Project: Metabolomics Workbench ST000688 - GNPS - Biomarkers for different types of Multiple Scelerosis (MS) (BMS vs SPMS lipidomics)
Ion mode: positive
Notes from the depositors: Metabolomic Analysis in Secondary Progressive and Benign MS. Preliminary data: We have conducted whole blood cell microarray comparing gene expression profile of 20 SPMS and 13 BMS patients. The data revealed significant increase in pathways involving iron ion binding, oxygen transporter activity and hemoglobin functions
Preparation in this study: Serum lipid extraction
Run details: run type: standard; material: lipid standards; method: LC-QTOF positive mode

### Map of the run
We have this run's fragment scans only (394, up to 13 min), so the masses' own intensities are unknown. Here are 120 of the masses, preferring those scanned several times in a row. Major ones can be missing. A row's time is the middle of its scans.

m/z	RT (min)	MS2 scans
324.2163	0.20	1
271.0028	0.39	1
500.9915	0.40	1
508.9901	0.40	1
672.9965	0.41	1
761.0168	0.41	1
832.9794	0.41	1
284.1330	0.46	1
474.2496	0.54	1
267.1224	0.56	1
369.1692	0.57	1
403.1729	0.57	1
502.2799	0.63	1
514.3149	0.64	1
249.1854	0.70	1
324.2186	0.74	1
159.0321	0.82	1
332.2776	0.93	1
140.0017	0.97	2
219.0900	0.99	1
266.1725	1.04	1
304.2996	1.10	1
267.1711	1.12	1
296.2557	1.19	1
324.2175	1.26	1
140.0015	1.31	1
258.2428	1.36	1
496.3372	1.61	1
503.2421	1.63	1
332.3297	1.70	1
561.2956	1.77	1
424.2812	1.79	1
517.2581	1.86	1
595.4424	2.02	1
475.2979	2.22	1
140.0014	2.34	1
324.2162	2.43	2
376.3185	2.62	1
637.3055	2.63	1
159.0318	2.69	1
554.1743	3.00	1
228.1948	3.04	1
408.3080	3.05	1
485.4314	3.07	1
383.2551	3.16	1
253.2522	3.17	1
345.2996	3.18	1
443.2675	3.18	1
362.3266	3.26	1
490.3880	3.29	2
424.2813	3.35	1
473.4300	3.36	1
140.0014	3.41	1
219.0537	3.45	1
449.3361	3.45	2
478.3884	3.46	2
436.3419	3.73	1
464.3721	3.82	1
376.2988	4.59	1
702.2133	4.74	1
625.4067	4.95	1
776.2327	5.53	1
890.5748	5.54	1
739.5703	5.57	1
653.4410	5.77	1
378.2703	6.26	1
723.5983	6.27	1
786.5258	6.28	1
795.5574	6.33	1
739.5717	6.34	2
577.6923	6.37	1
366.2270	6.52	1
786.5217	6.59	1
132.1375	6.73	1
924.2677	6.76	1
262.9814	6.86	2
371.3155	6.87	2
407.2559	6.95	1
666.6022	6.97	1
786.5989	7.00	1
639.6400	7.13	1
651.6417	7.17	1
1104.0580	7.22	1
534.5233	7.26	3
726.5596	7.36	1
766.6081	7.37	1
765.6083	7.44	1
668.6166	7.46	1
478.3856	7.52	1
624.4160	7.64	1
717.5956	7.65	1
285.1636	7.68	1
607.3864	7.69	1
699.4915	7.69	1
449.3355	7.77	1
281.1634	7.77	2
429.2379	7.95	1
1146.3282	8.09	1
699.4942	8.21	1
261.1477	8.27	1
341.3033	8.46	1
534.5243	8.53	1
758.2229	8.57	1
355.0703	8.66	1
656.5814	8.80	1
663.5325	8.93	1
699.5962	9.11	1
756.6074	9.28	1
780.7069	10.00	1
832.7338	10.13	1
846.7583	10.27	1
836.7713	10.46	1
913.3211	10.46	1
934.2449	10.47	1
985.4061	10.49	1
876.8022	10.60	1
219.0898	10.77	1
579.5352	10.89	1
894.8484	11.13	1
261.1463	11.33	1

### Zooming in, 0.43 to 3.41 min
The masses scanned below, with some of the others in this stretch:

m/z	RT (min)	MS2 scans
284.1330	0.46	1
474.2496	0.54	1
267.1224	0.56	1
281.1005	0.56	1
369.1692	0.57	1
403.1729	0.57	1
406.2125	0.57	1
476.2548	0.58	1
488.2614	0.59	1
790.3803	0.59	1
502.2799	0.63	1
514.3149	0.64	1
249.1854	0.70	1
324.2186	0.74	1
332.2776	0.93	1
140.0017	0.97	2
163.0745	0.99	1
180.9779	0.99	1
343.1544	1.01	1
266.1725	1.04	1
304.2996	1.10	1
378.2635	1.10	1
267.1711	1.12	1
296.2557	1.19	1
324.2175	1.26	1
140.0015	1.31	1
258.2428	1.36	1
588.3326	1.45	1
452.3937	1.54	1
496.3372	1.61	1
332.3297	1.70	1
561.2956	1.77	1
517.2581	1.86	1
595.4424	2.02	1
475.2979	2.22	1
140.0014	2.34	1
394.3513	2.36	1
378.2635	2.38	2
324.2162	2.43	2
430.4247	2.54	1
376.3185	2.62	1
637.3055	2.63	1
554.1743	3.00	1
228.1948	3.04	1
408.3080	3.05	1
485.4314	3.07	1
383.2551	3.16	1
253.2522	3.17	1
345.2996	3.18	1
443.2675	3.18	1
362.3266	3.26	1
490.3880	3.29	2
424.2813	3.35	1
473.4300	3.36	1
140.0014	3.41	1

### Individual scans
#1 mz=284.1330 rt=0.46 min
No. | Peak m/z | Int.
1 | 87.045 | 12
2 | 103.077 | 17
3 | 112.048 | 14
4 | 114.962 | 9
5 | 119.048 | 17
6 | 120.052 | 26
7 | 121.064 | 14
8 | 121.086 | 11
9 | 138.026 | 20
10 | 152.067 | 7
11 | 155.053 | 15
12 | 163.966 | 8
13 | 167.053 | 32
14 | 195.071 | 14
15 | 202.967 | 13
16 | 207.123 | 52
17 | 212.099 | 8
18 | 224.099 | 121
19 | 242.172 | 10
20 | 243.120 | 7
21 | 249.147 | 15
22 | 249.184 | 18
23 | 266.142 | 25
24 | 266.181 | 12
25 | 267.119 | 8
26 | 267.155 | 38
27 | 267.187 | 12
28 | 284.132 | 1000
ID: Small ions: 121.086 C5H13O3+, 87.045 C4H7O2+. No formula scored well. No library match.

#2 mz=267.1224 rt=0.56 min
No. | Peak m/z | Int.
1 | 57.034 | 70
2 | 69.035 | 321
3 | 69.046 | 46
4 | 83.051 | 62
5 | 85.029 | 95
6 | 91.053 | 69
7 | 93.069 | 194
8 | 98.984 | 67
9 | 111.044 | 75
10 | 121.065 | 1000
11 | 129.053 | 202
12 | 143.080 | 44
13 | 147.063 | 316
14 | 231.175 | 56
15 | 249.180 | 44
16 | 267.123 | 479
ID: Ion formula C14H19O5+; adduct and structure open.
Structure candidates for C14H20O6 [M+H-H2O]+, most likely first:
- Cc1ccc(C2OC(CO)C(O)C(C(O)CO)O2)cc1, p=0.06
- Cc1ccc(C2OCC(O)C(C(O)C(O)CO)O2)cc1, p=0.06
- something else, p=0.88
Annotated peaks:
- 57.034 C3H5O+
- 85.029 C4H5O2+
- 91.053 C7H7+
- 93.069 C7H9+
- 111.044 C6H7O2+
- 121.065 C8H9O+
- 129.053 C6H9O3+
- 267.123 precursor

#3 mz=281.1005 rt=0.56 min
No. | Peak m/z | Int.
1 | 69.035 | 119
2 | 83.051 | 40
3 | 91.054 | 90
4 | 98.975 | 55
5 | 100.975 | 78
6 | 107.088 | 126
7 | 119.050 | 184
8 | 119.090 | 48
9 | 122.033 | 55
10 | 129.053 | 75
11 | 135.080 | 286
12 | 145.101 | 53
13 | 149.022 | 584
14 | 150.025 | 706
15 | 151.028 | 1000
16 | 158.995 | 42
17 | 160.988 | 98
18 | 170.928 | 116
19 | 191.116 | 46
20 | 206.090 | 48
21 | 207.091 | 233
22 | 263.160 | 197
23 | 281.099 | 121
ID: Small ions: 145.101 C11H13+, 91.054 C7H7+. No formula scored well. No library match.

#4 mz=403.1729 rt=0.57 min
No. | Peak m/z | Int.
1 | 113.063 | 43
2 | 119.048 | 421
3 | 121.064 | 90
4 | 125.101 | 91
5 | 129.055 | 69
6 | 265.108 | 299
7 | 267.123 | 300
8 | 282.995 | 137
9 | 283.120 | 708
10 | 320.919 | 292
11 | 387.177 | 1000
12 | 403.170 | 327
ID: No formula scored well. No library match.

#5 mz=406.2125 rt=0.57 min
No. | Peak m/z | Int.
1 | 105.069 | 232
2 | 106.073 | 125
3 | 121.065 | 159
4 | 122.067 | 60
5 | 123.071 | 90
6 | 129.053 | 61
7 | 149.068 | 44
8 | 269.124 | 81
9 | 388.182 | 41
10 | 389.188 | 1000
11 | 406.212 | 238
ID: Ion formula probably C22H30NO6+. The selected precursor is its M+2 isotope peak.

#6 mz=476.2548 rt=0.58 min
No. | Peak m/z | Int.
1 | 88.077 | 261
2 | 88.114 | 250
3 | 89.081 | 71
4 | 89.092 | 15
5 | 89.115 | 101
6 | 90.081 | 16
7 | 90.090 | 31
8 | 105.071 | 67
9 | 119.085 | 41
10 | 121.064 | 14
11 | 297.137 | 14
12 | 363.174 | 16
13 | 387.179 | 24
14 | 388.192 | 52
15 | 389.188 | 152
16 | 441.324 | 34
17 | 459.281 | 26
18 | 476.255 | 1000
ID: Small ions: 119.085 C9H11+, 105.071 C8H9+, 90.090 C4H12NO+. No formula scored well. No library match.

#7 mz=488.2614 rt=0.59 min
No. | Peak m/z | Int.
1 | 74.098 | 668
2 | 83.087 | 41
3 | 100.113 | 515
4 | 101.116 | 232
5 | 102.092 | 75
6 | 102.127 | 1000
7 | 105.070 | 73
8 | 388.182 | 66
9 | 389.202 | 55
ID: Small ions: 105.070 C8H9+, 102.127 C6H16N+. No formula scored well. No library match.

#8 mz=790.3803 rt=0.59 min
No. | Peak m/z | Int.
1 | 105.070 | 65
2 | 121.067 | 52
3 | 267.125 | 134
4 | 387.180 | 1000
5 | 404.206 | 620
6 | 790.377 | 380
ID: Likely formula C22H26O6 ([2M+NH4]+, ion C44H56NO12+). This ion alone may not settle the call.
Annotated peaks:
- 105.070 C8H9+
- 267.125 C17H17NO2+•
- 387.180 C22H27O6+
- 404.206 C22H30NO6+
- 790.377 precursor

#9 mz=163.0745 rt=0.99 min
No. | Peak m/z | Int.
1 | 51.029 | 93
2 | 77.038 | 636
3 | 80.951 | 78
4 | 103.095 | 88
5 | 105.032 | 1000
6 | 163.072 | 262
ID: Ion formula C10H11O2+; adduct and structure open.
Structure candidates, most likely first:
- Allyl benzoate, C=CCOC(=O)c1ccccc1 as [M+H]+, p=0.32
- Benzoylacetone, CC(=O)CC(=O)c1ccccc1 as [M+H]+, p=0.07
- cyclopropyl benzoate, O=C(OC1CC1)c1ccccc1 as [M+H]+, p=0.04
- 3-hydroxypropyl benzoate, O=C(OCCCO)c1ccccc1 as [M+H-H2O]+, p=0.03
- 2-hydroxypropyl benzoate, CC(O)COC(=O)c1ccccc1 as [M+H-H2O]+, p=0.03
- something else, p=0.51
Annotated peaks:
- 77.038 C6H5+ loss of C4H6O2
- 105.032 C7H5O+ loss of C3H6O

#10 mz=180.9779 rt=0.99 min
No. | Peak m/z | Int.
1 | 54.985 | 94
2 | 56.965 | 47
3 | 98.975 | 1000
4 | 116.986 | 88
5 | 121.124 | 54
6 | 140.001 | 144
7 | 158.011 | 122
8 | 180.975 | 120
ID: Reads as inorganic or metal-containing ion.

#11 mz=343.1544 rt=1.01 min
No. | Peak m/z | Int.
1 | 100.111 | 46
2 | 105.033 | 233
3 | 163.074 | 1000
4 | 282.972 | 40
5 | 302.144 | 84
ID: Ion formula C20H23O5+; adduct and structure open. This ion alone may not settle the call.
Annotated peaks:
- 105.033 C7H5O+
- 163.074 C10H11O2+

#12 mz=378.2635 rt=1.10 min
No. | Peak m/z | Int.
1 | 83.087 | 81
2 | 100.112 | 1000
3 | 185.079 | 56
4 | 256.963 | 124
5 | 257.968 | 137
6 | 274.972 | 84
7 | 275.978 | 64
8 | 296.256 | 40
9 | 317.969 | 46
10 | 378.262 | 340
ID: Likely formula C22H35NO4 ([M+H]+, ion C22H36NO4+). Class: Benzene and substituted derivatives.
Annotated peaks:
- 100.112 C6H14N+
- 185.079 C9H13O4+
- 296.256 C18H34NO2+ loss of C4H2O2
- 378.262 precursor

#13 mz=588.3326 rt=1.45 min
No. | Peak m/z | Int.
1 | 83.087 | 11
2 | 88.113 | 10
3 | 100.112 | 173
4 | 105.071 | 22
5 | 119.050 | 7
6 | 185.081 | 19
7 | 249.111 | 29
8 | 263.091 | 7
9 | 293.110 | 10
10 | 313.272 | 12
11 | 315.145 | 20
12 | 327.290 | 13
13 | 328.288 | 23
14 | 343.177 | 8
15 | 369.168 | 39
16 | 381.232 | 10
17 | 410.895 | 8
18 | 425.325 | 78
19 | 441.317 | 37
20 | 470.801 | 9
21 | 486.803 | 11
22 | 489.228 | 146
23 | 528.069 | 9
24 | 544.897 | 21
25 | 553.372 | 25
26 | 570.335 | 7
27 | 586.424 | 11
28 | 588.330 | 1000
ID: Small ions: 105.071 C8H9+, 100.112 C6H14N+, 83.087 C6H11+. No formula scored well. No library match.

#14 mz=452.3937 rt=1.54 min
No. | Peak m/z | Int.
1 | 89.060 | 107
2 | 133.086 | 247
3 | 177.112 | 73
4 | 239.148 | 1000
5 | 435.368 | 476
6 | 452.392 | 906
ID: [M+NH4]+ of C24H50O6; a weak lead is CCCCCCCCCCCCCCOCCOCCOCCOCCOCCO or something close to it. Class: Organooxygen compounds.
Structure candidates for C24H50O6 [M+NH4]+, most likely first:
- CCCCCCCCCCCCCCOCCOCCOCCOCCOCCO, p=0.25
- CCCCCCCCCCCCC(C)OCCOCCOCCOCCOCCO (in silico), p=0.05
- something else, p=0.70
Annotated peaks:
- 239.148 C10H23O6+
- 435.368 C24H51O6+ loss of NH3
- 452.392 precursor

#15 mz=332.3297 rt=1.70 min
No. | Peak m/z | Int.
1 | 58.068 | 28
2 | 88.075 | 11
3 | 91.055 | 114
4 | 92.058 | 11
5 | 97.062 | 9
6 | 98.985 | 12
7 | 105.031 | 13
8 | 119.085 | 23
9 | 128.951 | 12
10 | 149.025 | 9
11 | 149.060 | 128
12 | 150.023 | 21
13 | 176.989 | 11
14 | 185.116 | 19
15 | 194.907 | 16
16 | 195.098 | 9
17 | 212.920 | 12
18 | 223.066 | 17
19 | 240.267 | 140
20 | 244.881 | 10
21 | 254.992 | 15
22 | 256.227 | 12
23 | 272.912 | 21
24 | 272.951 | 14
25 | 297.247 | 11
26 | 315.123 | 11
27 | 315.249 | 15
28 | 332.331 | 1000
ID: Ion formula probably C23H42N+. The call may need more than this one scan.

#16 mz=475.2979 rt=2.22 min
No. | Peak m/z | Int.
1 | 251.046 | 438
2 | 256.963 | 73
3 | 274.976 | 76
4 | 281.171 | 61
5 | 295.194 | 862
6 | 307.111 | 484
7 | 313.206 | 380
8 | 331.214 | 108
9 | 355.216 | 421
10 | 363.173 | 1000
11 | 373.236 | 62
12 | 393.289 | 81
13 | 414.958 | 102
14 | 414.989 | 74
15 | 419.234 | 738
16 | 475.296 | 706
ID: Likely formula C28H43O4P ([M+H]+, ion C28H44O4P+).
Structure candidates for C28H43O4P [M+H]+, most likely first:
- bis(2,4-ditert-butylphenyl) hydrogen phosphate, CC(C)(C)c1ccc(OP(=O)(O)Oc2ccc(C(C)(C)C)cc2C(C)(C)C)c(C(C)(C)C)c1, p=0.21
- bis(2,6-ditert-butylphenyl) hydrogen phosphate, CC(C)(C)c1cccc(C(C)(C)C)c1OP(=O)(O)Oc1c(C(C)(C)C)cccc1C(C)(C)C, p=0.09
- CC(C)(C)CC(C)(C)c1ccc(OP(=O)(O)Oc2ccc(C(C)(C)CC(C)(C)C)cc2)cc1, p=0.05
- something else, p=0.65
Annotated peaks:
- 251.046 C12H12O4P+
- 363.173 C20H28O4P+
- 419.234 C24H36O4P+ loss of C4H8
- 475.296 precursor

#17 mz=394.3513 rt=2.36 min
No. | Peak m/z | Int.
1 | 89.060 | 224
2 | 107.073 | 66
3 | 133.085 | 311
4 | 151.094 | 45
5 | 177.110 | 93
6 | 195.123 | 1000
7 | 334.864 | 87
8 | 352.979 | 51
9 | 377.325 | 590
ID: Ion formula probably C21H48NO5+. A better scan would help confirm this.
Structure candidates for C21H44O5 [M+NH4]+, most likely first:
- 2-[2-[2-(2-tridecoxyethoxy)ethoxy]ethoxy]ethanol, CCCCCCCCCCCCCOCCOCCOCCOCCO, p=0.16
- something else, p=0.84
Annotated peaks:
- 195.123 C8H19O5+
- 377.325 C21H45O5+ loss of NH3

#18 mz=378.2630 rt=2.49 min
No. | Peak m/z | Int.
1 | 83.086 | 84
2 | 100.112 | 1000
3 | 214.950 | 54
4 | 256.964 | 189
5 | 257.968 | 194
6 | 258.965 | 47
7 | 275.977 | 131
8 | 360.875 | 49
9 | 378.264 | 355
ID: Likely formula C22H35NO4 ([M+H]+, ion C22H36NO4+).
Annotated peaks:
- 83.086 C6H11+
- 100.112 C6H14N+
- 378.264 precursor

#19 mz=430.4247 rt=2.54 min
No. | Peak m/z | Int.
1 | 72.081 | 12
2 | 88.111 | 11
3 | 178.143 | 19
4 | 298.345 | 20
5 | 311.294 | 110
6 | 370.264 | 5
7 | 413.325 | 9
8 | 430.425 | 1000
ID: Small ions: 88.111 C5H14N+, 72.081 C4H10N+. Ranked ion formulas (unconfirmed): C26H56NO3+, score 0.20. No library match.

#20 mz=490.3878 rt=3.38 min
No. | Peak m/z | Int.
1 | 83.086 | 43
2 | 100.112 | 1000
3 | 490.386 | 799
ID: Ion formula C30H52NO4+; adduct and structure open. Class: Steroids and steroid derivatives.
Annotated peaks:
- 83.086 C6H11+
- 100.112 C6H14N+
- 490.386 precursor

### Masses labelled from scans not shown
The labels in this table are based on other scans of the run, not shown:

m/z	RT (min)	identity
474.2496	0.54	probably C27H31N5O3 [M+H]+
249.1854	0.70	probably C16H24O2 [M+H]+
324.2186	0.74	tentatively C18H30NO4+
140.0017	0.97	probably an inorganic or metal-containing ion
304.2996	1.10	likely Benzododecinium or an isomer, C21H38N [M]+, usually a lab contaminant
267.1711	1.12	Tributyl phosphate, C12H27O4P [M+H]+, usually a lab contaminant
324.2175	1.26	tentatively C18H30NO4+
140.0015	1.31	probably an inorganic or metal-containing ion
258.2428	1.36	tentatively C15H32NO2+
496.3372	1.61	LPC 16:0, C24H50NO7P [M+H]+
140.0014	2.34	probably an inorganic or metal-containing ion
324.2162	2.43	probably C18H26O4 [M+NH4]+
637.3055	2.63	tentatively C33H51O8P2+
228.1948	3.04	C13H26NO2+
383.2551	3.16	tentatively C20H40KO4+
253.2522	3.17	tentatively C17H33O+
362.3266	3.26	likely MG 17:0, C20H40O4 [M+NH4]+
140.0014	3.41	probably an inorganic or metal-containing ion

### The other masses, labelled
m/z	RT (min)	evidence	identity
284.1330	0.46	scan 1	unknown
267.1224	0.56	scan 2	C14H19O5+
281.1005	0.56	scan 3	unknown
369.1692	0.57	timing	probably [M+H-H2O]+ of the molecule that gives 790.3803 (C22H26O6)
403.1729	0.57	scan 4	unknown
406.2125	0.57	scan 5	perhaps an isotope peak of C22H30NO6+
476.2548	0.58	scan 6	unknown
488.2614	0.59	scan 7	unknown
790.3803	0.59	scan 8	probably C22H26O6 [2M+NH4]+
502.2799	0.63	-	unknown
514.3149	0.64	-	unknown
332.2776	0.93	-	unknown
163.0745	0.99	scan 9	C10H11O2+
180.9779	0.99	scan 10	probably an inorganic or metal-containing ion
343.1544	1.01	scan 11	probably C20H23O5+
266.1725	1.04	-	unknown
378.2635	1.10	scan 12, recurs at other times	probably C22H35NO4 [M+H]+ (perhaps background, or a peak's tail)
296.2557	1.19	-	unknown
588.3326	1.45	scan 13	unknown
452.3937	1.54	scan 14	tentatively CCCCCCCCCCCCCCOCCOCCOCCOCCOCCO or an isomer, C24H50O6 [M+NH4]+, usually a lab contaminant
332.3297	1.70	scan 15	tentatively C23H42N+
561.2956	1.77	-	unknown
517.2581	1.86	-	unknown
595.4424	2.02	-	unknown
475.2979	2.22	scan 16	probably C28H43O4P [M+H]+
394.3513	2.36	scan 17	tentatively C21H48NO5+
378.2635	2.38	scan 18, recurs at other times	probably C22H35NO4 [M+H]+ (perhaps background, or a peak's tail)
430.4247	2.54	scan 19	unknown
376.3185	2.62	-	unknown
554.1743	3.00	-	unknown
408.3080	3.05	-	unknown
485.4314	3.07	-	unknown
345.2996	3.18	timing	probably [M+H]+ of the molecule that gives 362.3266 (likely MG 17:0)
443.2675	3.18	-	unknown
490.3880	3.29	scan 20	C30H52NO4+
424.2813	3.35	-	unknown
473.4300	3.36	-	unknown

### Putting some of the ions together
- At 0.59 min, 2 masses probably come from one molecule, C22H26O6: 790.3803 [2M+NH4]+ and 369.1692 [M+H-H2O]+.
- At 3.26 min, 2 masses probably come from one molecule, likely MG 17:0 (C20H40O4): 362.3266 [M+NH4]+ and 345.2996 [M+H]+.